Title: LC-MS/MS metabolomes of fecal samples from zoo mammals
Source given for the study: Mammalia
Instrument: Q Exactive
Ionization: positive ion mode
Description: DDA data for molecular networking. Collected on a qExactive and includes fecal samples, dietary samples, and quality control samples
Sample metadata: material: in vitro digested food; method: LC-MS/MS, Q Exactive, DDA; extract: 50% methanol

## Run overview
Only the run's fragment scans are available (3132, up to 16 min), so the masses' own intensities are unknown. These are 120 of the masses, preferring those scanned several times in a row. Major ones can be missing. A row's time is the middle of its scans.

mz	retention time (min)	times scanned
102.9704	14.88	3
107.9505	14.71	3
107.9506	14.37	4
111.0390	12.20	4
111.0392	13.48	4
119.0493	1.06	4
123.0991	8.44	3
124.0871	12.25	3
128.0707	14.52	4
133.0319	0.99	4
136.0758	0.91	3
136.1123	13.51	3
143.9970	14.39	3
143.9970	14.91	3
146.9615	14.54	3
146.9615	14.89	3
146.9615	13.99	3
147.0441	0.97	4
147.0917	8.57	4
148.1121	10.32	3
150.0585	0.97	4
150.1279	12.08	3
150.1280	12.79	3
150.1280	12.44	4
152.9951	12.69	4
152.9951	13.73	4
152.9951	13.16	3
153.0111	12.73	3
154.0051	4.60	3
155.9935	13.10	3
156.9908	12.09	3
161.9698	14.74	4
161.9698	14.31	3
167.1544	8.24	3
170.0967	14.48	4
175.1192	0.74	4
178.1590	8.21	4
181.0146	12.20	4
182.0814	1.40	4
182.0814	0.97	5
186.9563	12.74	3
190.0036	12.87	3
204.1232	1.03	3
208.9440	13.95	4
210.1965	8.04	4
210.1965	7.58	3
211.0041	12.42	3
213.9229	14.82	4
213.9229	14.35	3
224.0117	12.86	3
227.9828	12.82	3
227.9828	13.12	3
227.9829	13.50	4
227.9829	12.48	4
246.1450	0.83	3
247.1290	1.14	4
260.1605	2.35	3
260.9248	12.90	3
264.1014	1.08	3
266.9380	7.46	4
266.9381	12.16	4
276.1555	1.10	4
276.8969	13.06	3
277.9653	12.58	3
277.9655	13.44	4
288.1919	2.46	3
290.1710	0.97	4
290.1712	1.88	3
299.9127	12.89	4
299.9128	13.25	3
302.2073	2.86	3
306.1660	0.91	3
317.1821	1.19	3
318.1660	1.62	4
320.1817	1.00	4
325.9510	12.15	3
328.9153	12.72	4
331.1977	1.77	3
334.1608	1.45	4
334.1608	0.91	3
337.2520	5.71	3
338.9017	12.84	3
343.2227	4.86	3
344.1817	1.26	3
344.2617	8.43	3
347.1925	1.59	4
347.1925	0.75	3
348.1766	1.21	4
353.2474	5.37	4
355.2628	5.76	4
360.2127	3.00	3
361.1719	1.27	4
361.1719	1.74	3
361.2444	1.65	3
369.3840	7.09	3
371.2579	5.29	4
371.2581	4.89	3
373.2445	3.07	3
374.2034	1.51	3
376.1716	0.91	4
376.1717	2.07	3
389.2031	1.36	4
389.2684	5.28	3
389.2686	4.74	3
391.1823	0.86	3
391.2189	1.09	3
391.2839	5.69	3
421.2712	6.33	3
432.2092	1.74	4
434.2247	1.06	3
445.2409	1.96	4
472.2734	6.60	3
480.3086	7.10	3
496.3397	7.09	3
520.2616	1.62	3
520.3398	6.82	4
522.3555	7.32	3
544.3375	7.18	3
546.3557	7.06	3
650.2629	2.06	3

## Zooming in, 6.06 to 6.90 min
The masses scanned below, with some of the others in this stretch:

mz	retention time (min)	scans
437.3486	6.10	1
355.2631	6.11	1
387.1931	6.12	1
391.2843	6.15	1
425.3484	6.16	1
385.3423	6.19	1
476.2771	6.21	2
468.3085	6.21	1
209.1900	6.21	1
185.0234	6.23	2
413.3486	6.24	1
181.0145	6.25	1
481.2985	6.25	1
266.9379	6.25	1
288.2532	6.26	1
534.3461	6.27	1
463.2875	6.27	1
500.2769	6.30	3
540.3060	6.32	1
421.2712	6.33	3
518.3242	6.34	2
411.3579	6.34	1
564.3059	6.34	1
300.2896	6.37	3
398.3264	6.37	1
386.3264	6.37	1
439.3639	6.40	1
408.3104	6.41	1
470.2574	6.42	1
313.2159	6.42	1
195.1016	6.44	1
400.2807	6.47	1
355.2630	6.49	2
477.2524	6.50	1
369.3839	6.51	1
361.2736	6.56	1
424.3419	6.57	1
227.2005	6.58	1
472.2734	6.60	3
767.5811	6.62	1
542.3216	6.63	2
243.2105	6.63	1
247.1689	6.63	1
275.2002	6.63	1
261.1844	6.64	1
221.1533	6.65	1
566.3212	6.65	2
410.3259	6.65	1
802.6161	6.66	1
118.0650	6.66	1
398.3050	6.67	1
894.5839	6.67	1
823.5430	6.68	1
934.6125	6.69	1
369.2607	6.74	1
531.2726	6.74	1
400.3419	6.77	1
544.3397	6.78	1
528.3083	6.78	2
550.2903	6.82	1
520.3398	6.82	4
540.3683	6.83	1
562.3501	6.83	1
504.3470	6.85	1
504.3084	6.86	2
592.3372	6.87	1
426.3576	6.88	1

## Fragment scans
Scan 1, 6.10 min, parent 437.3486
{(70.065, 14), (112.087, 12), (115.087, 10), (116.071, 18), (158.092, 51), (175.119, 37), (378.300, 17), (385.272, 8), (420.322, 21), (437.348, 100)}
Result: C24H45N4O3+; most likely C24H44N4O3 as [M+H]+. No structure assigned. Likely class: Carboxylic acids and derivatives.
Peak formulas, by exact mass:
- 70.065: C4H8N+
- 112.087: C5H10N3+
- 115.087: C5H11N2O+
- 116.071: C5H10NO2+
- 158.092: C6H12N3O2+
- 175.119: C6H15N4O2+
- 378.300: C23H40NO3+ (CH5N3 lost)
- 420.322: C24H42N3O3+ (NH3 lost)
- 437.348: precursor

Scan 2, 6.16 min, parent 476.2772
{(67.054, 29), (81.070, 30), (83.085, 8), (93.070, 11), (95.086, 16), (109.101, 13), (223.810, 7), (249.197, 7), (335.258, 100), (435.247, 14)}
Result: Level 3: LPE 18:3 | C23H42NO7P | [M+H]+. Double-bond position and branching are not determined.
Peak formulas, by exact mass:
- 67.054: C5H7+
- 81.070: C6H9+
- 83.085: C6H11+
- 93.070: C7H9+
- 95.086: C7H11+
- 109.101: C8H13+
- 335.258: C21H35O3+ (C2H8NO4P lost)

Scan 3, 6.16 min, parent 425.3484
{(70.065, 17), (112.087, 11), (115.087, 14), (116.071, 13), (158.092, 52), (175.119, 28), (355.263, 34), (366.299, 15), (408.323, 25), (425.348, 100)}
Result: C23H45N4O3+; most likely C23H44N4O3 as [M+H]+. No structure assigned. Likely class: Carboxylic acids and derivatives.
Peak formulas, by exact mass:
- 70.065: C4H8N+
- 112.087: C5H10N3+
- 115.087: C5H11N2O+
- 116.071: C5H10NO2+
- 158.092: C6H12N3O2+
- 175.119: C6H15N4O2+
- 366.299: C20H38N4O2+•
- 408.323: C23H42N3O3+ (NH3 lost)
- 425.348: precursor

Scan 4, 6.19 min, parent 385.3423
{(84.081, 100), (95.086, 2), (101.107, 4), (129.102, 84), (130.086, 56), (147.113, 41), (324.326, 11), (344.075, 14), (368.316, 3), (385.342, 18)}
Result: Level 2: Lys-C16:0 | C22H44N2O3 | [M+H]+ | C(CCCCCCCCCCCCC)CC(=O)NC(CCCCN)C(=O)O The spectrum does not separate it from CCCCCCCCCCCCCCCC(=O)NCCCCC(N)C(=O)O. Compound class: Organic acids and derivatives / Carboxylic acids and derivatives.
Peak formulas, by exact mass:
- 84.081: C5H10N+
- 95.086: C7H11+
- 101.107: C5H13N2+
- 129.102: C6H13N2O+
- 130.086: C6H12NO2+
- 147.113: C6H15N2O2+
- 368.316: C22H42NO3+ (NH3 lost)
- 385.342: precursor

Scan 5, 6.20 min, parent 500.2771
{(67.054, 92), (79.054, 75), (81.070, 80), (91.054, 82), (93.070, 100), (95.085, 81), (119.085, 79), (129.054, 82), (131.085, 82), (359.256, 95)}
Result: Lipid: LPE 20:5 (C25H42NO7P, [M+H]+). The chain is known only by its carbons and double bonds.
Peak formulas, by exact mass:
- 67.054: C5H7+
- 79.054: C6H7+
- 81.070: C6H9+
- 91.054: C7H7+
- 93.070: C7H9+
- 95.085: C7H11+
- 119.085: C9H11+
- 129.054: C6H9O3+
- 131.085: C10H11+

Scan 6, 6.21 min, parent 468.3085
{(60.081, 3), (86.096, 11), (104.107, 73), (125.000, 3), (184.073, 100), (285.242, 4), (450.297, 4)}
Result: LPC 14:0, C22H46NO7P, [M+H]+; lysophosphatidylcholine by its class-specific fragments.
Peak formulas, by exact mass:
- 86.096: C5H12N+
- 104.107: C5H14NO+
- 184.073: C5H15NO4P+
- 285.242: C17H33O3+ (C5H14NO4P lost)
- 450.297: C22H45NO6P+ (H2O lost)

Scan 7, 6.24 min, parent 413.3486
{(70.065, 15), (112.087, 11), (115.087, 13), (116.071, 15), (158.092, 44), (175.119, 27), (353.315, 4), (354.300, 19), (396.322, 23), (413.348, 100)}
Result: C22H45N4O3+; most likely C22H44N4O3 as [M+H]+. No structure assigned. Likely class: Carboxylic acids and derivatives.
Structure candidates for C22H44N4O3 [M+H]+, most likely first:
- C16:0 N-Acyl Arginine, CCCCCCCCCCCCCCCC(=O)NC(CCCN=C(N)N)C(=O)O: 0.16
- something else: 0.84
Peak formulas, by exact mass:
- 70.065: C4H8N+
- 112.087: C5H10N3+
- 115.087: C5H11N2O+
- 116.071: C5H10NO2+
- 158.092: C6H12N3O2+
- 175.119: C6H15N4O2+
- 354.300: C21H40NO3+ (CH5N3 lost)
- 396.322: C22H42N3O3+ (NH3 lost)
- 413.348: precursor

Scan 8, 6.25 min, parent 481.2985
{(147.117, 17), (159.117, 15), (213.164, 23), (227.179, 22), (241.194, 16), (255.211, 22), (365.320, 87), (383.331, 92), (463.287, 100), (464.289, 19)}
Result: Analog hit: a known compound | CC(CCCC(C)(O)COS(=O)(=O)O)C1CCC2C3C(O)CC4CC(O)CCC4(C)C3CC(O)C12C | [M+H-2H2O]+ | delta -15.9949 | -O. Ion formula C27H45O5S+. The formula is firmer than the structure.
Peak formulas, by exact mass:
- 147.117: C11H15+
- 159.117: C12H15+
- 213.164: C16H21+
- 227.179: C17H23+
- 255.211: C19H27+
- 383.331: C27H43O+ (H2O4S lost)
- 463.287: C27H43O4S+ (H2O lost)

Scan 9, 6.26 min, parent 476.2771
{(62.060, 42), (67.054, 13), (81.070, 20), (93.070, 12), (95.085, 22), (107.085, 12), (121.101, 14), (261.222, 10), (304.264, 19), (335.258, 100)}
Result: [M+H]+ of LPE 18:3, C23H42NO7P (rule-based lipid annotation).
Peak formulas, by exact mass:
- 62.060: C2H8NO+
- 67.054: C5H7+
- 81.070: C6H9+
- 93.070: C7H9+
- 95.085: C7H11+
- 107.085: C8H11+
- 121.101: C9H13+
- 261.222: C18H29O+
- 304.264: C20H34NO+ (C3H9O6P lost)
- 335.258: C21H35O3+ (C2H8NO4P lost)

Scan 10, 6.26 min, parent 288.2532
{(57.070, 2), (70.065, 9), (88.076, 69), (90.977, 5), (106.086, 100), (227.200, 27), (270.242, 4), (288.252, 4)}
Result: [M+H]+, C16H33NO3, C(CCCCCCCCCC)C(=O)N(CCO)CCO, Lauryl diethanolamide [level 2] Chain, branch and double-bond positions are not determined. Belongs to Lipids and lipid-like molecules / Fatty Acyls.
Peak formulas, by exact mass:
- 70.065: C4H8N+
- 88.076: C4H10NO+
- 106.086: C4H12NO2+ (C12H22O lost)
- 227.200: C14H27O2+ (C2H7NO lost)
- 270.242: C16H32NO2+ (H2O lost)
- 288.252: precursor

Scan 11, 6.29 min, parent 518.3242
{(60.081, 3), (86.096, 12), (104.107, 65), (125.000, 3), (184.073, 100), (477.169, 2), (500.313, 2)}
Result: Fragments are those of a lysophosphatidylcholine. Mass fits LPC 18:3, C26H48NO7P, as [M+H]+. The chain is known only by its carbons and double bonds.
Peak formulas, by exact mass:
- 86.096: C5H12N+
- 104.107: C5H14NO+
- 184.073: C5H15NO4P+

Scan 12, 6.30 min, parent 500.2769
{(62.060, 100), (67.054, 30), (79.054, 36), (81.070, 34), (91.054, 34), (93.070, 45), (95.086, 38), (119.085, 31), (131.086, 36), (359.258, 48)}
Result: lysophosphatidylethanolamine; LPE 20:5; C25H42NO7P; [M+H]+.
Peak formulas, by exact mass:
- 62.060: C2H8NO+
- 67.054: C5H7+
- 79.054: C6H7+
- 81.070: C6H9+
- 91.054: C7H7+
- 93.070: C7H9+
- 95.086: C7H11+
- 119.085: C9H11+
- 131.086: C10H11+
- 359.258: C23H35O3+ (C2H8NO4P lost)

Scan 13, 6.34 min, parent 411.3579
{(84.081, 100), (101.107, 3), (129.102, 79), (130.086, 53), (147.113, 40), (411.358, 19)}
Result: C24H47N2O3+; most likely C24H46N2O3 as [M+H]+. No structure assigned.
Peak formulas, by exact mass:
- 84.081: C5H10N+
- 129.102: C6H13N2O+
- 130.086: C6H12NO2+
- 147.113: C6H15N2O2+
- 411.358: precursor

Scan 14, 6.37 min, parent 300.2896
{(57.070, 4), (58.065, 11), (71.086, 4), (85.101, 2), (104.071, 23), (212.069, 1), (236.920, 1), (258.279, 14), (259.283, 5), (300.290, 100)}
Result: Ion formula C18H38NO2+; adduct and structure open.
Peak formulas, by exact mass:
- 57.070: C4H9+
- 58.065: C3H8N+
- 71.086: C5H11+
- 85.101: C6H13+
- 104.071: C4H10NO2+ (C14H28 lost)
- 258.279: C16H36NO+ (C2H2O lost)
- 300.290: precursor

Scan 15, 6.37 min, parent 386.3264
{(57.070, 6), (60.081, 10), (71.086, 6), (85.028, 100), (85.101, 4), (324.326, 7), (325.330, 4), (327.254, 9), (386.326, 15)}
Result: Level 3: CAR 15:0 | C22H43NO4 | [M+H]+.
Peak formulas, by exact mass:
- 57.070: C4H9+
- 60.081: C3H10N+
- 71.086: C5H11+
- 85.028: C4H5O2+
- 85.101: C6H13+
- 324.326: C21H42NO+ (CH2O3 lost)
- 386.326: precursor

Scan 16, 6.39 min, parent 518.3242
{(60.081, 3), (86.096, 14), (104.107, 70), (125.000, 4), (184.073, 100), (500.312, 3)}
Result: lysophosphatidylcholine; LPC 18:3; C26H48NO7P; [M+H]+. The chain is known only by its carbons and double bonds.
Peak formulas, by exact mass:
- 86.096: C5H12N+
- 104.107: C5H14NO+
- 184.073: C5H15NO4P+

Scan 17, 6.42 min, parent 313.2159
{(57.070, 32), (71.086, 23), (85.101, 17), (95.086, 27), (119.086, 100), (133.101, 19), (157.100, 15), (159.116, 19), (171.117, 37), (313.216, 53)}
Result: Ion formula C21H29O2+; adduct and structure open.
Peak formulas, by exact mass:
- 57.070: C4H9+
- 71.086: C5H11+
- 85.101: C6H13+
- 95.086: C7H11+
- 119.086: C9H11+ (C12H18O2 lost)
- 133.101: C10H13+ (C11H16O2 lost)
- 157.100: C12H13+ (C9H16O2 lost)
- 159.116: C12H15+ (C9H14O2 lost)
- 171.117: C13H15+ (C8H14O2 lost)
- 313.216: precursor

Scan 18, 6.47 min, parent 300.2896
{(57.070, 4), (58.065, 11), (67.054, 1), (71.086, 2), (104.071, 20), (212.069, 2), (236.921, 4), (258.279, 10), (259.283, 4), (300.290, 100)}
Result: Ion formula C18H38NO2+; adduct and structure open.
Peak formulas, by exact mass:
- 57.070: C4H9+
- 58.065: C3H8N+
- 67.054: C5H7+
- 71.086: C5H11+
- 104.071: C4H10NO2+ (C14H28 lost)
- 258.279: C16H36NO+ (C2H2O lost)
- 300.290: precursor

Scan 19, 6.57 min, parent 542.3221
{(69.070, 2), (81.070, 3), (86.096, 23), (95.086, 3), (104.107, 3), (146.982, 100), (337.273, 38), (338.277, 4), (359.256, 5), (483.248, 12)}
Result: C26H50NNaO7P+; most likely C26H50NO7P as [M+Na]+. No structure assigned. Likely class: Glycerophospholipids.
Peak formulas, by exact mass:
- 86.096: C5H12N+
- 146.982: C2H5NaO4P+
- 337.273: C21H37O3+
- 359.256: C21H36NaO3+ (C5H14NO4P lost)
- 483.248: C23H41NaO7P+ (C3H9N lost)

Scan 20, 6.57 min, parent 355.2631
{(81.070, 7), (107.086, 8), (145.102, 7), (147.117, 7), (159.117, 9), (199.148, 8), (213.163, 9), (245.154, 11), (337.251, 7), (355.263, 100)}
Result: Ion formula C24H35O2+; adduct and structure open.
Peak formulas, by exact mass:
- 81.070: C6H9+
- 107.086: C8H11+
- 145.102: C11H13+
- 147.117: C11H15+
- 159.117: C12H15+ (C12H20O2 lost)
- 199.148: C15H19+ (C9H16O2 lost)
- 213.163: C16H21+ (C8H14O2 lost)
- 245.154: C16H21O2+ (C8H14 lost)
- 355.263: precursor

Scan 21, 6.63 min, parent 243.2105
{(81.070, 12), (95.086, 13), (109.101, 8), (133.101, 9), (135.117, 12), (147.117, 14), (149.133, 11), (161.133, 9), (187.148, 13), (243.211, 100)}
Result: Ion formula C18H27+; adduct and structure open.
Peak formulas, by exact mass:
- 81.070: C6H9+ (C12H18 lost)
- 95.086: C7H11+ (C11H16 lost)
- 109.101: C8H13+ (C10H14 lost)
- 133.101: C10H13+ (C8H14 lost)
- 135.117: C10H15+ (C8H12 lost)
- 147.117: C11H15+ (C7H12 lost)
- 149.133: C11H17+ (C7H10 lost)
- 161.133: C12H17+ (C6H10 lost)
- 187.148: C14H19+ (C4H8 lost)
- 243.211: precursor

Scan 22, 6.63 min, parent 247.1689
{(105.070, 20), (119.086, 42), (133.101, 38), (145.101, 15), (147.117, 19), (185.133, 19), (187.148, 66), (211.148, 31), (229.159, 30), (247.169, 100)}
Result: Ion formula C16H23O2+; adduct and structure open.
Peak formulas, by exact mass:
- 105.070: C8H9+ (C8H14O2 lost)
- 119.086: C9H11+ (C7H12O2 lost)
- 133.101: C10H13+ (C6H10O2 lost)
- 145.101: C11H13+ (C5H10O2 lost)
- 147.117: C11H15+ (C5H8O2 lost)
- 185.133: C14H17+ (C2H6O2 lost)
- 187.148: C14H19+ (C2H4O2 lost)
- 211.148: C16H19+ (2 H2O lost)
- 229.159: C16H21O+ (H2O lost)
- 247.169: precursor

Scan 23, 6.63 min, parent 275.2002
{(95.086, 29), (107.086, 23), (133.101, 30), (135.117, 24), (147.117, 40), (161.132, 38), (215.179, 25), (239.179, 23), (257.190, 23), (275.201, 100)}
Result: Ion formula C18H27O2+; adduct and structure open. Likely class: Fatty Acyls.
Peak formulas, by exact mass:
- 95.086: C7H11+ (C11H16O2 lost)
- 107.086: C8H11+ (C10H16O2 lost)
- 133.101: C10H13+ (C8H14O2 lost)
- 135.117: C10H15+ (C8H12O2 lost)
- 147.117: C11H15+ (C7H12O2 lost)
- 161.132: C12H17+ (C6H10O2 lost)
- 215.179: C16H23+ (C2H4O2 lost)
- 239.179: C18H23+ (2 H2O lost)
- 257.190: C18H25O+ (H2O lost)
- 275.201: precursor

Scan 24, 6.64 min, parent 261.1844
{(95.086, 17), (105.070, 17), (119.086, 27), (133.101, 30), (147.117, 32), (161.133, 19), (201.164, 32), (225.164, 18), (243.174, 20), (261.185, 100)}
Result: Ion formula C17H25O2+; adduct and structure open.
Peak formulas, by exact mass:
- 95.086: C7H11+ (C10H14O2 lost)
- 105.070: C8H9+ (C9H16O2 lost)
- 119.086: C9H11+ (C8H14O2 lost)
- 133.101: C10H13+ (C7H12O2 lost)
- 147.117: C11H15+ (C6H10O2 lost)
- 161.133: C12H17+ (C5H8O2 lost)
- 201.164: C15H21+ (C2H4O2 lost)
- 225.164: C17H21+ (2 H2O lost)
- 243.174: C17H23O+ (H2O lost)
- 261.185: precursor

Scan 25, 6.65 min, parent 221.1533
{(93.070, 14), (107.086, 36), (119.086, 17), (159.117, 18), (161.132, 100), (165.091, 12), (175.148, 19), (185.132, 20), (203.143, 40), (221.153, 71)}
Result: Ion formula C14H21O2+; adduct and structure open.
Peak formulas, by exact mass:
- 93.070: C7H9+ (C7H12O2 lost)
- 107.086: C8H11+ (C6H10O2 lost)
- 119.086: C9H11+ (C5H10O2 lost)
- 159.117: C12H15+ (C2H6O2 lost)
- 161.132: C12H17+ (C2H4O2 lost)
- 165.091: C10H13O2+ (C4H8 lost)
- 175.148: C13H19+ (CH2O2 lost)
- 185.132: C14H17+ (2 H2O lost)
- 203.143: C14H19O+ (H2O lost)
- 221.153: precursor

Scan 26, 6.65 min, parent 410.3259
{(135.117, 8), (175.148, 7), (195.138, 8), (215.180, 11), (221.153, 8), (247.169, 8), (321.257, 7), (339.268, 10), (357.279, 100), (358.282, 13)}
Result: [M+NH4]+ of C24H40O4: ChenoDeoxyCholic acid, CC(CCC(=O)O)C1CCC2C3C(O)CC4CC(O)CCC4(C)C3CCC12C, or an isomer much like it. Likely class: Steroids and steroid derivatives.
Peak formulas, by exact mass:
- 135.117: C10H15+
- 175.148: C13H19+
- 195.138: C12H19O2+
- 215.180: C16H23+
- 221.153: C14H21O2+ (C10H23NO2 lost)
- 321.257: C24H33+
- 339.268: C24H35O+
- 357.279: C24H37O2+ (2 H2O + NH3 lost)

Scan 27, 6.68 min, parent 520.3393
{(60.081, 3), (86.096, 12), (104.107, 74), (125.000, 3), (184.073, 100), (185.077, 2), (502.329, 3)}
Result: Level 3: LPC 18:2 | C26H50NO7P | [M+H]+. The chain is known only by its carbons and double bonds.
Peak formulas, by exact mass:
- 86.096: C5H12N+
- 104.107: C5H14NO+
- 184.073: C5H15NO4P+

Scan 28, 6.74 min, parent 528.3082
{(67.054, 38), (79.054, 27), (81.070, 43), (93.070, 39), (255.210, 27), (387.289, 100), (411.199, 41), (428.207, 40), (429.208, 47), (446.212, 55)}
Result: lysophosphatidylethanolamine; LPE 22:5; C27H46NO7P; [M+H]+. Double-bond position and branching are not determined.
Peak formulas, by exact mass:
- 67.054: C5H7+
- 79.054: C6H7+
- 81.070: C6H9+
- 93.070: C7H9+
- 255.210: C19H27+
- 387.289: C25H39O3+ (C2H8NO4P lost)

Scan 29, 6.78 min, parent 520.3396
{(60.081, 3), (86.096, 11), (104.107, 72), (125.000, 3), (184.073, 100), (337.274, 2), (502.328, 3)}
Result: Level 3: LPC 18:2 | C26H50NO7P | [M+H]+. Double-bond position and branching are not determined.
Peak formulas, by exact mass:
- 86.096: C5H12N+
- 104.107: C5H14NO+
- 184.073: C5H15NO4P+

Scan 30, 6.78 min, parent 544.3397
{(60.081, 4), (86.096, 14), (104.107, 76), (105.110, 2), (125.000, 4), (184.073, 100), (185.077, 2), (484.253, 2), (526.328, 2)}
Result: Lipid: LPC 20:4 (C28H50NO7P, [M+H]+). The chain is known only by its carbons and double bonds.
Peak formulas, by exact mass:
- 60.081: C3H10N+
- 86.096: C5H12N+
- 104.107: C5H14NO+
- 184.073: C5H15NO4P+

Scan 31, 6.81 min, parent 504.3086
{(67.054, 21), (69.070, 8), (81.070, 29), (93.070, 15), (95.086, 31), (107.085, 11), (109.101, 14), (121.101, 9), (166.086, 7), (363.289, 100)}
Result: lysophosphatidylethanolamine; LPE 20:3; C25H46NO7P; [M+H]+.
Peak formulas, by exact mass:
- 67.054: C5H7+
- 69.070: C5H9+
- 81.070: C6H9+
- 93.070: C7H9+
- 95.086: C7H11+
- 107.085: C8H11+
- 109.101: C8H13+
- 121.101: C9H13+
- 166.086: C9H12NO2+
- 363.289: C23H39O3+ (C2H8NO4P lost)

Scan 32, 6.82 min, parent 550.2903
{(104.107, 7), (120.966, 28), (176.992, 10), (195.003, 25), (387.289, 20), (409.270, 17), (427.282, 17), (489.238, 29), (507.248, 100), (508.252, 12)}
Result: Elutes with scan 28, and together they fit one molecule, C27H46NO7P, as [M+H]+ there and [M+Na]+ here. Probably LPE 22:5, C27H46NO7P, as [M+Na]+.
Peak formulas, by exact mass:
- 104.107: C5H14NO+
- 176.992: C3H7NaO5P+
- 195.003: C3H9NaO6P+
- 387.289: C25H39O3+ (C2H7NNaO4P lost)
- 409.270: C25H38NaO3+ (C2H8NO4P lost)
- 489.238: C25H39NaO6P+ (C2H7NO lost)
- 507.248: C25H41NaO7P+ (C2H5N lost)

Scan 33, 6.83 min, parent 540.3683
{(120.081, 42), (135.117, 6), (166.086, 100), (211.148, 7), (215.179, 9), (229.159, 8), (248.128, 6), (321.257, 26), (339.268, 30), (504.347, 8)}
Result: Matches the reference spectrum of Phe-DCA. Formula C33H49NO5, ion [M+H]+, structure CC(CCC(=O)NC(Cc1ccccc1)C(=O)O)C1CCC2C3CCC4CC(O)CCC4(C)C3CC(O)C12C. The spectrum does not separate it from Phe-HDCA (CC(CCC(=O)NC(Cc1ccccc1)C(=O)O)C1CCC2C3CC(O)C4CC(O)CCC4(C)C3CCC12C).
Peak formulas, by exact mass:
- 120.081: C8H10N+
- 135.117: C10H15+
- 166.086: C9H12NO2+
- 211.148: C16H19+
- 215.179: C16H23+
- 229.159: C16H21O+
- 248.128: C14H18NO3+
- 321.257: C24H33+
- 339.268: C24H35O+
- 504.347: C33H46NO3+ (2 H2O lost)

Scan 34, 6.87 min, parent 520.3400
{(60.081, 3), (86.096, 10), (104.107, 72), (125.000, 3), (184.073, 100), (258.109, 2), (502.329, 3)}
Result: Level 3: LPC 18:2 | C26H50NO7P | [M+H]+. The chain is known only by its carbons and double bonds.
Peak formulas, by exact mass:
- 86.096: C5H12N+
- 104.107: C5H14NO+
- 184.073: C5H15NO4P+

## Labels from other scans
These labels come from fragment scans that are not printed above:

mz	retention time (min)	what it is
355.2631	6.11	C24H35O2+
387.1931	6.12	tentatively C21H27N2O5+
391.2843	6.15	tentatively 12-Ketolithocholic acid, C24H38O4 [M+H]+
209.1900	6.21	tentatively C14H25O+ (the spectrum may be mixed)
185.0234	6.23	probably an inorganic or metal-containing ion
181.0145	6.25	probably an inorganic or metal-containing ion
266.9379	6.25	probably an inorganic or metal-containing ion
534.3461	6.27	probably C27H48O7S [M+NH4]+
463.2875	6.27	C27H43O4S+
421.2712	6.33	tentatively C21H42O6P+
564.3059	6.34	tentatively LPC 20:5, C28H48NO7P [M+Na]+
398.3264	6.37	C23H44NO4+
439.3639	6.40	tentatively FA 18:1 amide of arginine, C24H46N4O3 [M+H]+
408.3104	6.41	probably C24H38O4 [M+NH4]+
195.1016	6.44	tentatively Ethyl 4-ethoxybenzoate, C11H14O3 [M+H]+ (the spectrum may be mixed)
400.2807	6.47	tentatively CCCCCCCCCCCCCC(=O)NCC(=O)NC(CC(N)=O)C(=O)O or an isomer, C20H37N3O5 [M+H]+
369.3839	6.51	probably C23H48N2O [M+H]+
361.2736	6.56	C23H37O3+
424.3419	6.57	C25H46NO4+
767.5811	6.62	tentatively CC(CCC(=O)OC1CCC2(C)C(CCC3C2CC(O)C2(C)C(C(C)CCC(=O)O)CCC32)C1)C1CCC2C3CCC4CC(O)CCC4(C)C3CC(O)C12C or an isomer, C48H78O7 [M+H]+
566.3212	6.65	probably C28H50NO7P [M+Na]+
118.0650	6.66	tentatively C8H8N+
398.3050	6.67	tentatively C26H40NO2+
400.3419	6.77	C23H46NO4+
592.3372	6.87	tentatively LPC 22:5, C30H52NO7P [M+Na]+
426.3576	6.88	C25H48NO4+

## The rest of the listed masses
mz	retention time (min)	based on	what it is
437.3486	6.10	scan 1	probably C24H44N4O3 [M+H]+
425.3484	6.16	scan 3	probably C23H44N4O3 [M+H]+
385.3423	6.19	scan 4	putatively Lys-C16:0 or an isomer, C22H44N2O3 [M+H]+
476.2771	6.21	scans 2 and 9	LPE 18:3, C23H42NO7P [M+H]+
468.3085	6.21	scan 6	LPC 14:0, C22H46NO7P [M+H]+
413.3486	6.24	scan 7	probably C22H44N4O3 [M+H]+
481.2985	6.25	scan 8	C27H45O5S+
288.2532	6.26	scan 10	putatively Lauryl diethanolamide or an isomer, C16H33NO3 [M+H]+, usually a lab contaminant
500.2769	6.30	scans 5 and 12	LPE 20:5, C25H42NO7P [M+H]+
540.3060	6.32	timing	probably [M+Na]+ of the molecule that gives 518.3242 (LPC 18:3)
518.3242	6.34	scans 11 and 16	LPC 18:3, C26H48NO7P [M+H]+
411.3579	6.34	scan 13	probably C24H46N2O3 [M+H]+
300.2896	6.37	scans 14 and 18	C18H38NO2+
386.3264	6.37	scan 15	CAR 15:0, C22H43NO4 [M+H]+
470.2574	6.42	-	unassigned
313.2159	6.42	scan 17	C21H29O2+
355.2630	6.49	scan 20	C24H35O2+
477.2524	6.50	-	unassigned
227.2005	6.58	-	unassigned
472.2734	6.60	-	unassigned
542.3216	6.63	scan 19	probably C26H50NO7P [M+Na]+
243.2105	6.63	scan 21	C18H27+
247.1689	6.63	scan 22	C16H23O2+
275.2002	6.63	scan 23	C18H27O2+
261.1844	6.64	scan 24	C17H25O2+
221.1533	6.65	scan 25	C14H21O2+
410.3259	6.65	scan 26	ChenoDeoxyCholic acid or an isomer, C24H40O4 [M+NH4]+
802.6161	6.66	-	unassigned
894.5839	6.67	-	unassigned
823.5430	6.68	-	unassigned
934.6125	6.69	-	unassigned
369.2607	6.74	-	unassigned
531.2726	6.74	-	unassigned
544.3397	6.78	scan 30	LPC 20:4, C28H50NO7P [M+H]+
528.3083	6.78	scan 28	LPE 22:5, C27H46NO7P [M+H]+
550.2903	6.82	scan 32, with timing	probably [M+Na]+ of the molecule that gives 528.3083 (LPE 22:5)
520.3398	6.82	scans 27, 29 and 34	LPC 18:2, C26H50NO7P [M+H]+
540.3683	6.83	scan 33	putatively Phe-DCA or an isomer, C33H49NO5 [M+H]+
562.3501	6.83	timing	probably [M+Na]+ of the molecule that gives 540.3683 (putatively Phe-DCA or an isomer)
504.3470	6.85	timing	probably [M+H-2H2O]+ of the molecule that gives 540.3683 (putatively Phe-DCA or an isomer)
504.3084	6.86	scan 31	LPE 20:3, C25H46NO7P [M+H]+

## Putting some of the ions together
- At 6.34 min, 2 masses probably come from one molecule, LPC 18:3 (C26H48NO7P): 518.3242 [M+H]+ and 540.3060 [M+Na]+.
- At 6.78 min, 2 masses probably come from one molecule, LPE 22:5 (C27H46NO7P): 528.3083 [M+H]+ and 550.2903 [M+Na]+.
- At 6.83 min, 3 masses probably come from one molecule, putatively Phe-DCA or an isomer (C33H49NO5): 540.3683 [M+H]+, 562.3501 [M+Na]+ and 504.3470 [M+H-2H2O]+.